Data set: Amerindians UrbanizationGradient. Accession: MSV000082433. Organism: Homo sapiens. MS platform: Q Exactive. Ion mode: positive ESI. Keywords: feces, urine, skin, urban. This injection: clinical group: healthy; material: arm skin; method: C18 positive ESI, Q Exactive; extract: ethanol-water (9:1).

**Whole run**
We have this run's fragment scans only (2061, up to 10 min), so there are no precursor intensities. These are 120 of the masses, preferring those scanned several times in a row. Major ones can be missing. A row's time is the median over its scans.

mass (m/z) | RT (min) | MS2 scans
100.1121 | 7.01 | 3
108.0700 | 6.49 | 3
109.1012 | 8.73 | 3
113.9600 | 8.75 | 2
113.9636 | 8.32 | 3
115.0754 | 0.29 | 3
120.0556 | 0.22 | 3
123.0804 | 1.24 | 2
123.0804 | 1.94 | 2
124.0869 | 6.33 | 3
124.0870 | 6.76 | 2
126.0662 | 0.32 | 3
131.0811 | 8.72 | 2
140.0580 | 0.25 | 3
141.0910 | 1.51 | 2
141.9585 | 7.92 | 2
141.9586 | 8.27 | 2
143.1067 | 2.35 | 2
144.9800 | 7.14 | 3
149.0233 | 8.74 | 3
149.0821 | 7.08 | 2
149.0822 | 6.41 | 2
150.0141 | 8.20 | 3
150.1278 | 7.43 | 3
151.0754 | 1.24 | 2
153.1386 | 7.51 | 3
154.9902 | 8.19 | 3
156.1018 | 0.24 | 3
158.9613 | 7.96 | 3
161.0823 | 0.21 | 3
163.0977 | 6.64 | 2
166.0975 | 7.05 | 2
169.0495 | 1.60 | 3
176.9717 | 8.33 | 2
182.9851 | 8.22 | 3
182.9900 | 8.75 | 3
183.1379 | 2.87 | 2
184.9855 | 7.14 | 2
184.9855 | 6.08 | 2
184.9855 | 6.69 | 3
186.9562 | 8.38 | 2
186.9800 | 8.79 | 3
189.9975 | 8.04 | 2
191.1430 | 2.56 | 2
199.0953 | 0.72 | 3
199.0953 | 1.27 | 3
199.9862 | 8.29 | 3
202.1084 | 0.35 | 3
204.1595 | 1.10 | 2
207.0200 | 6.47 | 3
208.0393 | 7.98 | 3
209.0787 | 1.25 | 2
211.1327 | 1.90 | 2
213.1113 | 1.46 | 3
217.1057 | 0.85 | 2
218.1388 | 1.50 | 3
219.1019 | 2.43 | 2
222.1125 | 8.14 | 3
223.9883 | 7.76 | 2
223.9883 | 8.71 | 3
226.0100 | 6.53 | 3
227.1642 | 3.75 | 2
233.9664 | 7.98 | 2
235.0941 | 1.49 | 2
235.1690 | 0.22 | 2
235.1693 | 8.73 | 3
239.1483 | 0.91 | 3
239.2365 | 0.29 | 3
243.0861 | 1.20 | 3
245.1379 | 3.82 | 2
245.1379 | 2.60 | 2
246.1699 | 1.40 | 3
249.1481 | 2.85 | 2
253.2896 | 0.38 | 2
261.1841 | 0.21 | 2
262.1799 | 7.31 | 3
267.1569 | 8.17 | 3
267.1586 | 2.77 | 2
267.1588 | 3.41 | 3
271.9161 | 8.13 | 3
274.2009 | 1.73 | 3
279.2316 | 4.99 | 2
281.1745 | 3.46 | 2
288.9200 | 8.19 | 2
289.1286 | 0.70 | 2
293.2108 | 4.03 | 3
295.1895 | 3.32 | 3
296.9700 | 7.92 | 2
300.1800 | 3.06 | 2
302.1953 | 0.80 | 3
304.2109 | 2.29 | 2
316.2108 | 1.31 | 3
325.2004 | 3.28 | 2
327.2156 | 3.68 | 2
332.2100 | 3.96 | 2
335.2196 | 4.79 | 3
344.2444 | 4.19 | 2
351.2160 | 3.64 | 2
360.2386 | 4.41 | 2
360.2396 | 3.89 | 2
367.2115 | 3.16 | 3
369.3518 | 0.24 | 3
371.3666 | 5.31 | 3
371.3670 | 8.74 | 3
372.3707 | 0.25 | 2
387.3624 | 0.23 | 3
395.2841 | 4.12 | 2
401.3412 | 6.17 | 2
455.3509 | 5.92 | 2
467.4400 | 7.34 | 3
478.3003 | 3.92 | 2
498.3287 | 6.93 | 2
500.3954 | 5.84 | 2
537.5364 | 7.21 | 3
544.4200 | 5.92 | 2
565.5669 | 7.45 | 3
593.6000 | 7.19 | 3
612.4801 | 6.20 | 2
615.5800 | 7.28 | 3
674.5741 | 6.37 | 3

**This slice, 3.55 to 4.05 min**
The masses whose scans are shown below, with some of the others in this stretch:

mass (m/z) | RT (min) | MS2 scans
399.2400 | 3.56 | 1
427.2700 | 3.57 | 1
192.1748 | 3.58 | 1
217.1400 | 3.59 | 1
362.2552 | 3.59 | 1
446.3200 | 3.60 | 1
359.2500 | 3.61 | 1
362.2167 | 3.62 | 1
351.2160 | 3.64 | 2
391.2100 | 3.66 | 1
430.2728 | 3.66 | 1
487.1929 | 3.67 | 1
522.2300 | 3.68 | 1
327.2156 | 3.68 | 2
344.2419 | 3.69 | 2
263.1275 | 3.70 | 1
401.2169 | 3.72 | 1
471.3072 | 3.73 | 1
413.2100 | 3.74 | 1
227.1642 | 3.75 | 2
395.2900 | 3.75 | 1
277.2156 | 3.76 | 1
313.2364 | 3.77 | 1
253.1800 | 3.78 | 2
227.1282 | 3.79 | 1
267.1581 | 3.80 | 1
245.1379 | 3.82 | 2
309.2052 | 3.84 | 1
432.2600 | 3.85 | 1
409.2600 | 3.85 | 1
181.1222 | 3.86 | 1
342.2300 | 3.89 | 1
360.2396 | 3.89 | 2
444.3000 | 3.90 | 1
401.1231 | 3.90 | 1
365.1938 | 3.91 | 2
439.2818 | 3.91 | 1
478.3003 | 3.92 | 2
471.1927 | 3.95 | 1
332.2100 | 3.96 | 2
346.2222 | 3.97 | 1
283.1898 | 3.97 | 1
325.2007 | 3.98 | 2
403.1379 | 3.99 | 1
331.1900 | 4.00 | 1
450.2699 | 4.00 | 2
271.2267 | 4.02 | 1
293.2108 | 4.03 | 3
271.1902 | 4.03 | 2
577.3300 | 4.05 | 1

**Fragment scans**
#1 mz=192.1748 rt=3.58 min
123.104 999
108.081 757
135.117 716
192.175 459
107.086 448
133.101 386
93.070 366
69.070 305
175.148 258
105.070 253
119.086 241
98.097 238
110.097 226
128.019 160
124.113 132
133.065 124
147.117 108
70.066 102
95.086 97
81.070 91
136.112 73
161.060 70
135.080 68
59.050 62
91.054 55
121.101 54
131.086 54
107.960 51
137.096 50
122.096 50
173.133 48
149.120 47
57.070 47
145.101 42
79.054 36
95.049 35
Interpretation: The ion is C13H22N+. (p = 0.99).
Annotated peaks: 57.070 C4H9+ (C9H13N lost); 69.070 C5H9+ (C8H13N lost); 70.066 C4H8N+ (C9H14 lost); 81.070 C6H9+ (C7H13N lost); 91.054 C7H7+ (C6H15N lost); 93.070 C7H9+ (C6H13N lost); 95.086 C7H11+ (C6H11N lost); 98.097 C6H12N+ (C7H10 lost); 105.070 C8H9+ (C5H13N lost); 107.086 C8H11+ (C5H11N lost); 108.081 C7H10N+ (C6H12 lost); 110.097 C7H12N+ (C6H10 lost); 119.086 C9H11+ (C4H11N lost); 122.096 C8H12N+ (C5H10 lost); 124.113 C8H14N+ (C5H8 lost); 135.117 C10H15+ (C3H7N lost); 136.112 C9H14N+ (C4H8 lost); 147.117 C11H15+ (C2H7N lost); 175.148 C13H19+ (NH3 lost); 192.175 C13H22N+ precursor

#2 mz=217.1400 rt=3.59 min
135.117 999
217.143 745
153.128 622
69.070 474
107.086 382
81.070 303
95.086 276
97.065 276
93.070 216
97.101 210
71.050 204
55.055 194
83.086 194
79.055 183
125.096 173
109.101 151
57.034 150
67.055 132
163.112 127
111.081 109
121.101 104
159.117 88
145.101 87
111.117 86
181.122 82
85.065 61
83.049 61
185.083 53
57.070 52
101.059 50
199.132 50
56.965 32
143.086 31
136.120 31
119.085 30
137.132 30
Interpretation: No formula scored well. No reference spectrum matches.

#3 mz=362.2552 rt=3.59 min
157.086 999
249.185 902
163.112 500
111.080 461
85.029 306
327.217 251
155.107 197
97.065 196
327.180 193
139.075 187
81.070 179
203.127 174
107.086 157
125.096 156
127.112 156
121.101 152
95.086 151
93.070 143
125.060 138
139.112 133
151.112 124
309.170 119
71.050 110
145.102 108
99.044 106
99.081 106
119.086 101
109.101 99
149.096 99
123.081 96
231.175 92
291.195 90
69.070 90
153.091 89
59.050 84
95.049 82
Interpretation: Ion C18H36NO6+, likely [M+NH4]+ of C18H32O6; structure open. (p = 0.79).
Annotated peaks: 59.050 C3H7O+; 69.070 C5H9+; 71.050 C4H7O+; 81.070 C6H9+; 85.029 C4H5O2+; 93.070 C7H9+; 95.049 C6H7O+; 95.086 C7H11+; 97.065 C6H9O+; 99.044 C5H7O2+; 99.081 C6H11O+; 107.086 C8H11+; 109.101 C8H13+; 111.080 C7H11O+; 119.086 C9H11+; 125.060 C7H9O2+; 127.112 C8H15O+; 139.075 C8H11O2+; 139.112 C9H15O+; 145.102 C11H13+; 149.096 C10H13O+; 151.112 C10H15O+; 153.091 C9H13O2+; 155.107 C9H15O2+; 157.086 C8H13O3+; 163.112 C11H15O+; 203.127 C10H19O4+ (C8H17NO2 lost); 231.175 C16H23O+; 249.185 C16H25O2+; 291.195 C18H27O3+; 327.217 C18H31O5+ (H2O + NH3 lost)

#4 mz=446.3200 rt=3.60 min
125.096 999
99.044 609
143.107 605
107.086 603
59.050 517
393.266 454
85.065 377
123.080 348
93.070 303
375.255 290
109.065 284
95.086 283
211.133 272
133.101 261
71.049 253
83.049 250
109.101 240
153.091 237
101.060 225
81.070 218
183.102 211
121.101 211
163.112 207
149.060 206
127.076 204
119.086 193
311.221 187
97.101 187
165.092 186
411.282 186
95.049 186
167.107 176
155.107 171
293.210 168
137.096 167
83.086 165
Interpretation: Mass differences fit H2O + NH3 to 411.282. Fragments with one fitting formula: 143.107 C8H15O2+, 127.076 C7H11O2+, 119.086 C9H11+, 109.101 C8H13+, 109.065 C7H9O+, 107.086 C8H11+, 101.060 C5H9O2+, 99.044 C5H7O2+, 97.101 C7H13+, 95.086 C7H11+, 93.070 C7H9+, 85.065 C5H9O+, 83.086 C6H11+, 83.049 C5H7O+, 81.070 C6H9+, 71.049 C4H7O+, 59.050 C3H7O+. No formula scored well. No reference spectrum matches.

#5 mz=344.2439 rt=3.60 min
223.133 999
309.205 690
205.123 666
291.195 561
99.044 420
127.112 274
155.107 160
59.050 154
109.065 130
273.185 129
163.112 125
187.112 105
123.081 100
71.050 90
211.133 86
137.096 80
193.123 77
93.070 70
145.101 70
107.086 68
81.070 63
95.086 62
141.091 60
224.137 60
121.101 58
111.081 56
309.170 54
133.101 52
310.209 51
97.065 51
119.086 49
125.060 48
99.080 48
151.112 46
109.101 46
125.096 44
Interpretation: Ion C18H34NO5+, likely [M+NH4]+ of C18H30O5; structure open. (p = 0.90).
Annotated peaks: 59.050 C3H7O+; 71.050 C4H7O+; 81.070 C6H9+; 93.070 C7H9+; 95.086 C7H11+; 97.065 C6H9O+; 99.044 C5H7O2+; 99.080 C6H11O+; 107.086 C8H11+; 109.065 C7H9O+; 109.101 C8H13+; 111.081 C7H11O+; 119.086 C9H11+; 125.060 C7H9O2+; 127.112 C8H15O+; 137.096 C9H13O+; 141.091 C8H13O2+; 145.101 C11H13+; 151.112 C10H15O+ (C8H19NO4 lost); 155.107 C9H15O2+ (C9H19NO3 lost); 163.112 C11H15O+; 187.112 C13H15O+; 211.133 C12H19O3+ (C6H15NO2 lost); 273.185 C18H25O2+; 291.195 C18H27O3+ (2 H2O + NH3 lost); 309.205 C18H29O4+ (H2O + NH3 lost)

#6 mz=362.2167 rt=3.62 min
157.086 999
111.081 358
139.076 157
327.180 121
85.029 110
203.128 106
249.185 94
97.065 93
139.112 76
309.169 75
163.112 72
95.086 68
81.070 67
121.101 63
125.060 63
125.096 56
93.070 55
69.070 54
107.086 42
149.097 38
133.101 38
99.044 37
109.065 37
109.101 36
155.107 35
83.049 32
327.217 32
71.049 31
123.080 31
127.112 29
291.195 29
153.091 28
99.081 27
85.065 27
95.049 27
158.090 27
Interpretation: Ion C17H32NO7+, likely [M+NH4]+ of C17H28O7; structure open. (p = 0.97).
Chance of each structure for C17H28O7 [M+NH4]+: Monic acid A, CC(=CC(=O)O)CC1OCC(CC2OC2C(C)C(C)O)C(O)C1O: 28%; other: 72%
Annotated peaks: 69.070 C5H9+; 81.070 C6H9+; 85.029 C4H5O2+; 93.070 C7H9+; 95.086 C7H11+; 97.065 C6H9O+; 107.086 C8H11+; 111.081 C7H11O+; 125.060 C7H9O2+; 139.076 C8H11O2+; 139.112 C9H15O+; 157.086 C8H13O3+; 163.112 C11H15O+; 203.128 C10H19O4+ (C7H13NO3 lost); 249.185 C16H25O2+; 309.169 C17H25O5+ (2 H2O + NH3 lost); 327.180 C17H27O6+ (H2O + NH3 lost)

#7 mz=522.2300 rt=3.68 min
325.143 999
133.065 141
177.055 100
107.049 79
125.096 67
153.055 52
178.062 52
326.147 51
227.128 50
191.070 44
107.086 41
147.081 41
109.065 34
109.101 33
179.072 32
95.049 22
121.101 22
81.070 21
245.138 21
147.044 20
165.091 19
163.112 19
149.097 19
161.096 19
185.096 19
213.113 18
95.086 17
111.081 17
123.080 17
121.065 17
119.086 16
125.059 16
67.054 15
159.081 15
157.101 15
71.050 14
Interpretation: Ion C26H36NO10+, likely [M+NH4]+ of C26H32O10; structure open. (p = 0.88).
Chance of each structure for C26H32O10 [M+NH4]+: Myricatomentoside I, COc1c2ccc(c1OC1OC(CO)C(O)C(O)C1O)CCCCC(=O)CCc1ccc(O)c(c1)O2: 15%; COc1cc2ccc1Oc1cc(ccc1O)CCC(OC1OC(CO)C(O)C(O)C1O)CC(=O)CC2: 6%; other: 79%
Annotated peaks: 107.049 C7H7O+; 107.086 C8H11+; 133.065 C9H9O+; 147.081 C10H11O+; 153.055 C8H9O3+; 177.055 C10H9O3+; 191.070 C11H11O3+; 227.128 C12H19O4+; 325.143 C20H21O4+ (C6H15NO6 lost)

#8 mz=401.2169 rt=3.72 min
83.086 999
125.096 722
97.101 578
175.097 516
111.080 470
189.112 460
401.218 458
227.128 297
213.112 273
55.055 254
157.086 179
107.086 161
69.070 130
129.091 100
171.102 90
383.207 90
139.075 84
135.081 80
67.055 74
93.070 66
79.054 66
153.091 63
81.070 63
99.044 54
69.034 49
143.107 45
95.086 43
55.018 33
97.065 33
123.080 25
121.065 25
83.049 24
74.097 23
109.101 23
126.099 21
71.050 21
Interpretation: Best ion formula, uncertain: C20H33O8+. (p = 0.70).
Annotated peaks: 55.055 C4H7+; 67.055 C5H7+; 69.034 C4H5O+; 69.070 C5H9+; 79.054 C6H7+; 81.070 C6H9+; 83.086 C6H11+; 93.070 C7H9+; 95.086 C7H11+; 97.101 C7H13+; 99.044 C5H7O2+; 107.086 C8H11+; 111.080 C7H11O+; 129.091 C7H13O2+; 135.081 C9H11O+; 139.075 C8H11O2+; 143.107 C8H15O2+; 153.091 C9H13O2+; 157.086 C8H13O3+; 171.102 C9H15O3+; 175.097 C8H15O4+; 189.112 C9H17O4+; 213.112 C11H17O4+ (C9H16O4 lost); 227.128 C12H19O4+ (C8H14O4 lost); 383.207 C20H31O7+ (H2O lost); 401.218 C20H33O8+ precursor

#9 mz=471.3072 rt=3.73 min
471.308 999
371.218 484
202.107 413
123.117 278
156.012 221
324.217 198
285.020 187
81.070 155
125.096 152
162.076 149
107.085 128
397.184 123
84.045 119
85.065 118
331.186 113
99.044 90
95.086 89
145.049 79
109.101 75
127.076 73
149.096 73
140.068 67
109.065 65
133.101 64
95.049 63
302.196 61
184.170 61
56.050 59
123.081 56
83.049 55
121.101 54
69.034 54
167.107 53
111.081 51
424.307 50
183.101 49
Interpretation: Best ion formula, uncertain: C24H43N2O7+. A better scan would help confirm this. (p = 0.75).
Annotated peaks: 56.050 C3H6N+; 69.034 C4H5O+; 81.070 C6H9+; 83.049 C5H7O+; 84.045 C4H6NO+; 85.065 C5H9O+; 95.049 C6H7O+; 95.086 C7H11+; 99.044 C5H7O2+; 107.085 C8H11+; 109.065 C7H9O+; 109.101 C8H13+; 111.081 C7H11O+; 123.117 C9H15+; 127.076 C7H11O2+; 145.049 C6H9O4+; 149.096 C10H13O+; 162.076 C6H12NO4+; 167.107 C10H15O2+; 183.101 C10H15O3+; 184.170 C11H22NO+; 202.107 C9H16NO4+; 302.196 C15H28NO5+ (C9H15NO2 lost); 324.217 C18H30NO4+ (C6H13NO3 lost); 331.186 C15H27N2O6+ (C9H16O lost); 371.218 C18H31N2O6+ (C6H12O lost); 471.308 C24H43N2O7+ precursor

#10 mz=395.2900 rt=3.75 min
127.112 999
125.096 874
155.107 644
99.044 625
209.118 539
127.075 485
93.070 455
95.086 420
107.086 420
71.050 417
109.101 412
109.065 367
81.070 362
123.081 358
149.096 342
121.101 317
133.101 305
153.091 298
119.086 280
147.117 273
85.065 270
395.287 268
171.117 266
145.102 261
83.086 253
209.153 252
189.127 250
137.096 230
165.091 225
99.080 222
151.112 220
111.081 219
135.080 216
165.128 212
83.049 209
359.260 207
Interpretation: Best ion formula, uncertain: C22H39N2O4+. A better scan would help confirm this. (p = 0.69).
Annotated peaks: 71.050 C4H7O+; 81.070 C6H9+; 83.049 C5H7O+; 83.086 C6H11+; 85.065 C5H9O+; 93.070 C7H9+; 95.086 C7H11+; 99.044 C5H7O2+; 99.080 C6H11O+; 107.086 C8H11+; 109.065 C7H9O+; 109.101 C8H13+; 111.081 C7H11O+; 119.086 C9H11+; 127.075 C7H11O2+; 127.112 C8H15O+; 135.080 C9H11O+; 137.096 C9H13O+; 145.102 C11H13+; 147.117 C11H15+; 149.096 C10H13O+; 151.112 C10H15O+; 153.091 C9H13O2+; 155.107 C9H15O2+; 165.091 C10H13O2+; 165.128 C11H17O+; 171.117 C13H15+; 189.127 C13H17O+; 209.118 C12H17O3+ (C10H22N2O lost); 209.153 C13H21O2+ (C9H18N2O2 lost); 395.287 C22H39N2O4+ precursor

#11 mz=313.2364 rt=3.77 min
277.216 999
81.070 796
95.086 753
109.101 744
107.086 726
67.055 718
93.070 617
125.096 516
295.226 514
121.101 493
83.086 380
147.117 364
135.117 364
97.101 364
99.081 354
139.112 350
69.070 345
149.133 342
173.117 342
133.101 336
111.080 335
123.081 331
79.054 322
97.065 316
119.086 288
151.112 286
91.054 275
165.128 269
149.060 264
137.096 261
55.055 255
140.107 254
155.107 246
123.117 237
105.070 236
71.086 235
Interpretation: The ion is C18H33O4+. (p = 1.00).
Annotated peaks: 55.055 C4H7+; 67.055 C5H7+; 69.070 C5H9+; 71.086 C5H11+; 79.054 C6H7+; 81.070 C6H9+; 83.086 C6H11+; 91.054 C7H7+; 93.070 C7H9+; 95.086 C7H11+; 97.065 C6H9O+; 97.101 C7H13+; 99.081 C6H11O+; 105.070 C8H9+; 107.086 C8H11+; 109.101 C8H13+; 111.080 C7H11O+; 119.086 C9H11+; 123.117 C9H15+ (C9H18O4 lost); 135.117 C10H15+ (C8H18O4 lost); 137.096 C9H13O+ (C9H20O3 lost); 139.112 C9H15O+ (C9H18O3 lost); 147.117 C11H15+; 149.060 C9H9O2+; 149.133 C11H17+ (C7H16O4 lost); 151.112 C10H15O+ (C8H18O3 lost); 155.107 C9H15O2+ (C9H18O2 lost); 165.128 C11H17O+ (C7H16O3 lost); 173.117 C9H17O3+ (C9H16O lost); 277.216 C18H29O2+ (2 H2O lost); 295.226 C18H31O3+ (H2O lost)

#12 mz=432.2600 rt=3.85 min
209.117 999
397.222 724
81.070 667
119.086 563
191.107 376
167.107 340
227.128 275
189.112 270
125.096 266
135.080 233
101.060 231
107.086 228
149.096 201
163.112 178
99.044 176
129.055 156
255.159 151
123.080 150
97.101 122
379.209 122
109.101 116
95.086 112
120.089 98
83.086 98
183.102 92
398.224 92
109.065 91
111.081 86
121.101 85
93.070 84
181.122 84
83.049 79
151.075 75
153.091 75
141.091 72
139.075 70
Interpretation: Ion C21H38NO8+, likely [M+NH4]+ of C21H34O8; structure open. (p = 0.99).
Annotated peaks: 81.070 C6H9+; 83.049 C5H7O+; 83.086 C6H11+; 93.070 C7H9+; 95.086 C7H11+; 97.101 C7H13+; 99.044 C5H7O2+; 101.060 C5H9O2+; 107.086 C8H11+; 109.065 C7H9O+; 109.101 C8H13+; 111.081 C7H11O+; 119.086 C9H11+; 129.055 C6H9O3+; 135.080 C9H11O+; 139.075 C8H11O2+; 141.091 C8H13O2+; 149.096 C10H13O+; 151.075 C9H11O2+; 153.091 C9H13O2+; 163.112 C11H15O+; 167.107 C10H15O2+; 181.122 C11H17O2+; 183.102 C10H15O3+; 189.112 C9H17O4+; 191.107 C12H15O2+; 209.117 C12H17O3+; 227.128 C12H19O4+; 255.159 C14H23O4+ (C7H15NO4 lost); 397.222 C21H33O7+ (H2O + NH3 lost)

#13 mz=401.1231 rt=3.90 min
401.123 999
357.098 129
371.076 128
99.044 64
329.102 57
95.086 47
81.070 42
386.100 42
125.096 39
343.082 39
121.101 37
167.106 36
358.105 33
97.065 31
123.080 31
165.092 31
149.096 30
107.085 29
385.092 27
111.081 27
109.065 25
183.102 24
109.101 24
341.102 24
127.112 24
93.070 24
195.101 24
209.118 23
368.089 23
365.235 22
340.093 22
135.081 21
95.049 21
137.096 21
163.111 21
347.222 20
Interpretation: Best ion formula, uncertain: C21H21O8+. (p = 0.66).
Annotated peaks: 81.070 C6H9+; 93.070 C7H9+; 95.049 C6H7O+; 95.086 C7H11+; 97.065 C6H9O+; 99.044 C5H7O2+; 107.085 C8H11+; 109.065 C7H9O+; 109.101 C8H13+; 111.081 C7H11O+; 135.081 C9H11O+; 137.096 C9H13O+; 149.096 C10H13O+; 163.111 C11H15O+; 165.092 C10H13O2+; 167.106 C10H15O2+; 183.102 C10H15O3+; 195.101 C11H15O3+; 329.102 C18H17O6+ (C3H4O2 lost); 340.093 C19H16O6+•; 341.102 C19H17O6+ (C2H4O2 lost); 343.082 C18H15O7+ (C3H6O lost); 357.098 C19H17O7+ (C2H4O lost); 358.105 C19H18O7+•; 368.089 C20H16O7+•; 371.076 C19H15O8+ (C2H6 lost); 385.092 C20H17O8+ (CH4 lost); 386.100 C20H18O8+•; 401.123 C21H21O8+ precursor

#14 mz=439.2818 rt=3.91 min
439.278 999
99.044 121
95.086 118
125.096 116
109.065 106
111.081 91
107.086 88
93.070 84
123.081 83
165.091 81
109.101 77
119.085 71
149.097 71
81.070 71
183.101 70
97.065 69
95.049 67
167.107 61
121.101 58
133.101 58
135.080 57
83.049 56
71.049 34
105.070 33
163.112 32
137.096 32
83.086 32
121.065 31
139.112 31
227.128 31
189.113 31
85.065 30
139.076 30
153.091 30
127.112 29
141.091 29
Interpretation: Formula candidates: C21H44O7P+, score 0.73; C26H40NaO4+, score 0.10. If right, neutral C21H43O7P, [M+H]+. If C21H44O7P+: assigned product ions: 227.128 C12H19O4+, 189.113 C9H17O4+, 183.101 C10H15O3+, 167.107 C10H15O2+, 165.091 C10H13O2+, 163.112 C11H15O+, 153.091 C9H13O2+, 149.097 C10H13O+, 141.091 C8H13O2+, 139.112 C9H15O+, 139.076 C8H11O2+, 137.096 C9H13O+, 135.080 C9H11O+, 127.112 C8H15O+, 121.065 C8H9O+, 119.085 C9H11+, 111.081 C7H11O+, 109.101 C8H13+, 109.065 C7H9O+, 107.086 C8H11+, 105.070 C8H9+, 99.044 C5H7O2+, 97.065 C6H9O+, 95.086 C7H11+, 95.049 C6H7O+, 93.070 C7H9+, 85.065 C5H9O+, 83.086 C6H11+, 83.049 C5H7O+, 81.070 C6H9+, 71.049 C4H7O+. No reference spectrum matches. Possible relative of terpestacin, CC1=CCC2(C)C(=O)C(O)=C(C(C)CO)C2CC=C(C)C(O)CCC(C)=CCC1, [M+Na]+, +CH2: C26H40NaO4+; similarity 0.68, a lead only.

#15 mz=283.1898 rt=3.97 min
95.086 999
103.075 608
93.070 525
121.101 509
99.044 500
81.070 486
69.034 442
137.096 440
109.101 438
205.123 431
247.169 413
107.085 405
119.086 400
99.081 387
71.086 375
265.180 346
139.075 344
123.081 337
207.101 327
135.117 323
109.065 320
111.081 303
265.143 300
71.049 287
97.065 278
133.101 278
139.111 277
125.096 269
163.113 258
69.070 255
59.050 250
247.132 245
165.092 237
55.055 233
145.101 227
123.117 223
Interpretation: Ion C16H27O4+, likely [M+H]+ of C16H26O4; structure open. (p = 0.88).
Annotated peaks: 55.055 C4H7+; 59.050 C3H7O+; 69.034 C4H5O+; 69.070 C5H9+; 71.049 C4H7O+; 71.086 C5H11+; 81.070 C6H9+; 93.070 C7H9+ (C9H18O4 lost); 95.086 C7H11+ (C9H16O4 lost); 97.065 C6H9O+ (C10H18O3 lost); 99.044 C5H7O2+ (C11H20O2 lost); 99.081 C6H11O+ (C10H16O3 lost); 103.075 C5H11O2+ (C11H16O2 lost); 107.085 C8H11+ (C8H16O4 lost); 109.065 C7H9O+ (C9H18O3 lost); 109.101 C8H13+ (C8H14O4 lost); 111.081 C7H11O+ (C9H16O3 lost); 119.086 C9H11+ (C7H16O4 lost); 123.117 C9H15+ (C7H12O4 lost); 135.117 C10H15+ (C6H12O4 lost); 137.096 C9H13O+ (C7H14O3 lost); 139.075 C8H11O2+ (C8H16O2 lost); 139.111 C9H15O+ (C7H12O3 lost); 145.101 C11H13+; 163.113 C11H15O+ (C5H12O3 lost); 165.092 C10H13O2+ (C6H14O2 lost); 205.123 C13H17O2+; 247.169 C16H23O2+ (2 H2O lost); 265.180 C16H25O3+ (H2O lost)

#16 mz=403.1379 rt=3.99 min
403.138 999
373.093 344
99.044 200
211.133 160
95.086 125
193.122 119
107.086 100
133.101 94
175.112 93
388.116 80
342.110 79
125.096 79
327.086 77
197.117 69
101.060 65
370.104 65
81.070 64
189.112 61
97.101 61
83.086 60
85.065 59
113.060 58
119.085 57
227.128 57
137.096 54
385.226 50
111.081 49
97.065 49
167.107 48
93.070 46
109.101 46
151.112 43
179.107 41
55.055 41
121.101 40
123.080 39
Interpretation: Best ion formula, uncertain: C21H23O8+. (p = 0.68). Class: Flavonoids.
Chance of each structure for C21H22O8 [M+H]+: COc1ccc(OC)c(-c2cc(=O)c3c(OC)c(OC)c(OC)c(OC)c3o2)c1: 10%; Nobiletin, COc1ccc(-c2cc(=O)c3c(OC)c(OC)c(OC)c(OC)c3o2)cc1OC: 5%; Hexamethylquercetagetin, COc1ccc(-c2oc3cc(OC)c(OC)c(OC)c3c(=O)c2OC)cc1OC: 3%; other: 82%
Annotated peaks: 55.055 C4H7+; 81.070 C6H9+; 83.086 C6H11+; 85.065 C5H9O+; 93.070 C7H9+; 95.086 C7H11+; 97.065 C6H9O+; 97.101 C7H13+; 99.044 C5H7O2+; 101.060 C5H9O2+; 107.086 C8H11+; 109.101 C8H13+; 111.081 C7H11O+; 113.060 C6H9O2+; 119.085 C9H11+; 137.096 C9H13O+; 151.112 C10H15O+; 167.107 C10H15O2+; 175.112 C12H15O+; 179.107 C11H15O2+; 189.112 C9H17O4+; 193.122 C12H17O2+; 197.117 C11H17O3+; 327.086 C18H15O6+ (C3H8O2 lost); 342.110 C19H18O6+•; 370.104 C20H18O7+•; 373.093 C19H17O8+ (C2H6 lost); 388.116 C20H20O8+•; 403.138 C21H23O8+ precursor

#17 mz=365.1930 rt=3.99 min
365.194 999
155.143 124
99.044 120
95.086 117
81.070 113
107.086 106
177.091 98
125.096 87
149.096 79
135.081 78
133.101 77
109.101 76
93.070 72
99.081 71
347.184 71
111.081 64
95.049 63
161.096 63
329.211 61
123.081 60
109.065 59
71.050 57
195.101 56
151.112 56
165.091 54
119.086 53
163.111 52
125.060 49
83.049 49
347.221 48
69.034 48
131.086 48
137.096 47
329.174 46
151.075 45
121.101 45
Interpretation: Ion C18H30NaO6+, likely [M+Na]+ of C18H30O6; structure open. Another ion of the same compound would help confirm this. (p = 0.91).
Annotated peaks: 69.034 C4H5O+; 71.050 C4H7O+; 81.070 C6H9+; 83.049 C5H7O+; 93.070 C7H9+; 95.049 C6H7O+; 95.086 C7H11+; 99.044 C5H7O2+; 99.081 C6H11O+; 107.086 C8H11+; 109.065 C7H9O+; 109.101 C8H13+; 111.081 C7H11O+; 119.086 C9H11+; 125.060 C7H9O2+; 131.086 C10H11+; 135.081 C9H11O+; 137.096 C9H13O+; 149.096 C10H13O+; 151.075 C9H11O2+; 151.112 C10H15O+; 155.143 C10H19O+; 161.096 C11H13O+; 163.111 C11H15O+; 165.091 C10H13O2+; 177.091 C11H13O2+; 195.101 C11H15O3+ (C7H15NaO3 lost); 347.184 C18H28NaO5+ (H2O lost); 365.194 C18H30NaO6+ precursor

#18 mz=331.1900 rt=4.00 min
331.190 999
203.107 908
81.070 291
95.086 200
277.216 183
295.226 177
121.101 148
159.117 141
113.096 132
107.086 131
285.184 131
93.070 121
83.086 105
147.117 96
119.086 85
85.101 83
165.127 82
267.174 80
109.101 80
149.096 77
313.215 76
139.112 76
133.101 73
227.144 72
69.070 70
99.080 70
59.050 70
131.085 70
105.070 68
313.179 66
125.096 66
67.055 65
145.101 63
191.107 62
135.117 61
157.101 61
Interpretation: The ion is C20H27O4+. (p = 0.98).
Annotated peaks: 59.050 C3H7O+; 67.055 C5H7+; 69.070 C5H9+; 81.070 C6H9+; 83.086 C6H11+; 85.101 C6H13+; 93.070 C7H9+; 95.086 C7H11+; 99.080 C6H11O+; 105.070 C8H9+; 107.086 C8H11+; 109.101 C8H13+; 113.096 C7H13O+; 119.086 C9H11+; 131.085 C10H11+; 135.117 C10H15+ (C10H12O4 lost); 139.112 C9H15O+ (C11H12O3 lost); 145.101 C11H13+ (C9H14O4 lost); 147.117 C11H15+ (C9H12O4 lost); 149.096 C10H13O+ (C10H14O3 lost); 157.101 C12H13+ (C8H14O4 lost); 159.117 C12H15+ (C8H12O4 lost); 165.127 C11H17O+ (C9H10O3 lost); 191.107 C12H15O2+ (C8H12O2 lost); 203.107 C13H15O2+ (C7H12O2 lost); 227.144 C16H19O+ (C4H8O3 lost); 267.174 C19H23O+ (CH2O2 + H2O lost); 285.184 C19H25O2+ (CH2O2 lost); 313.179 C20H25O3+ (H2O lost); 331.190 C20H27O4+ precursor

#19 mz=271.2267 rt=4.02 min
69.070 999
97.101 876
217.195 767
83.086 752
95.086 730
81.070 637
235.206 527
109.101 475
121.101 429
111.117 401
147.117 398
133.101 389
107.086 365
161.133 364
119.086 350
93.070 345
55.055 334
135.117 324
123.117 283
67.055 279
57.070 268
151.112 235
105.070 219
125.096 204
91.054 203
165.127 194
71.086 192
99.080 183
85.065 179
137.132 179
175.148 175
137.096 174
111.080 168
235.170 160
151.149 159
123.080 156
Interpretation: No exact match. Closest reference: Nephrosteranic acid, CCCCCCCCCCCC1OC(=O)C(C)C1C(=O)O ([M+H]+ 299.2217), shifted by -27.9949 (-CO). Likely C16H30O3, observed as [M+H]+. The formula is firmer than the structure.
Annotated peaks: 55.055 C4H7+; 57.070 C4H9+; 67.055 C5H7+; 69.070 C5H9+; 71.086 C5H11+; 81.070 C6H9+ (C10H22O3 lost); 83.086 C6H11+ (C10H20O3 lost); 91.054 C7H7+; 93.070 C7H9+; 95.086 C7H11+ (C9H20O3 lost); 97.101 C7H13+ (C9H18O3 lost); 105.070 C8H9+; 107.086 C8H11+; 109.101 C8H13+ (C8H18O3 lost); 111.080 C7H11O+ (C9H20O2 lost); 119.086 C9H11+; 123.117 C9H15+ (C7H16O3 lost); 135.117 C10H15+; 137.096 C9H13O+; 137.132 C10H17+ (C6H14O3 lost); 147.117 C11H15+; 175.148 C13H19+; 217.195 C16H25+ (3 H2O lost); 235.206 C16H27O+ (2 H2O lost)

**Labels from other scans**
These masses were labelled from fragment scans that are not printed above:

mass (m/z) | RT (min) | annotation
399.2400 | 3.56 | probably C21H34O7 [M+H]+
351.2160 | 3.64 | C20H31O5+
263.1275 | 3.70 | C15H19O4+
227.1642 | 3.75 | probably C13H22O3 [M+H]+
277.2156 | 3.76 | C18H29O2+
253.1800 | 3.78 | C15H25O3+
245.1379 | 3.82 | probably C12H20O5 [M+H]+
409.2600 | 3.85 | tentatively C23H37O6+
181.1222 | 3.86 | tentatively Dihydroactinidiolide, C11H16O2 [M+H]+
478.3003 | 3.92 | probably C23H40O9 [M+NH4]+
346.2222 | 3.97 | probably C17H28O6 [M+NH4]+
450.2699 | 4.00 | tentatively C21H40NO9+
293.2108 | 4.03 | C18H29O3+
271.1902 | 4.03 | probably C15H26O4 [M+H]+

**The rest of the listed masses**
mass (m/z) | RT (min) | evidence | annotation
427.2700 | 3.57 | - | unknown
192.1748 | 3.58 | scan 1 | C13H22N+
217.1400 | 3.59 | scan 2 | unknown
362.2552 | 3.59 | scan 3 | probably C18H32O6 [M+NH4]+
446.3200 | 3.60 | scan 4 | unknown
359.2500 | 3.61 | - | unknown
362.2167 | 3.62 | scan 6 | probably C17H28O7 [M+NH4]+
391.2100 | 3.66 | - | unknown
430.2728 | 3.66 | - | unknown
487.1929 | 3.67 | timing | probably [M+H-H2O]+ of the molecule that gives 522.2300 (C26H32O10)
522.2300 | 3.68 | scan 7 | probably C26H32O10 [M+NH4]+
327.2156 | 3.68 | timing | probably [M+H]+ of the molecule that gives 344.2419 (C18H30O5)
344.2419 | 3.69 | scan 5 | probably C18H30O5 [M+NH4]+
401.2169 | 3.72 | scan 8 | tentatively C20H33O8+
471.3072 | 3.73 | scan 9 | tentatively C24H43N2O7+
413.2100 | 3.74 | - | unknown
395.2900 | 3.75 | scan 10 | tentatively C22H39N2O4+
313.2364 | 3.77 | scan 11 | C18H33O4+
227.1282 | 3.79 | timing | probably [M+H-H2O]+ of the molecule that gives 245.1379 (C12H20O5)
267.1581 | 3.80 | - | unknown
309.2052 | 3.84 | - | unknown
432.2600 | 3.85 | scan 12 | probably C21H34O8 [M+NH4]+
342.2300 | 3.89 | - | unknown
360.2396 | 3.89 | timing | probably [M+NH4]+ of the molecule that gives 365.1938 (C18H30O6)
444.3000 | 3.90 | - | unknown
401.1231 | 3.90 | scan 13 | tentatively C21H21O8+
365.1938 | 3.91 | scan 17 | probably C18H30O6 [M+Na]+
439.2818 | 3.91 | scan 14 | unknown
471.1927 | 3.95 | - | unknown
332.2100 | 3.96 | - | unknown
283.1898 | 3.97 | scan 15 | probably C16H26O4 [M+H]+
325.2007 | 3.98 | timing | probably [M+H-H2O]+ of the molecule that gives 365.1938 (C18H30O6)
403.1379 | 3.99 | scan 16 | tentatively C21H23O8+
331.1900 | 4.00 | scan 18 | C20H27O4+
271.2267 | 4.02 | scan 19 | probably C16H30O3 [M+H]+
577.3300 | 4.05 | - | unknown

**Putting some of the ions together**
- At 3.68 min, 2 masses probably come from one molecule, C26H32O10: 522.2300 [M+NH4]+ and 487.1929 [M+H-H2O]+.
- At 3.69 min, 2 masses probably come from one molecule, C18H30O5: 344.2419 [M+NH4]+ and 327.2156 [M+H]+.
- At 3.82 min, 2 masses probably come from one molecule, C12H20O5: 245.1379 [M+H]+ and 227.1282 [M+H-H2O]+.
- At 3.91 min, 3 masses probably come from one molecule, C18H30O6: 365.1938 [M+Na]+, 360.2396 [M+NH4]+ and 325.2007 [M+H-H2O]+.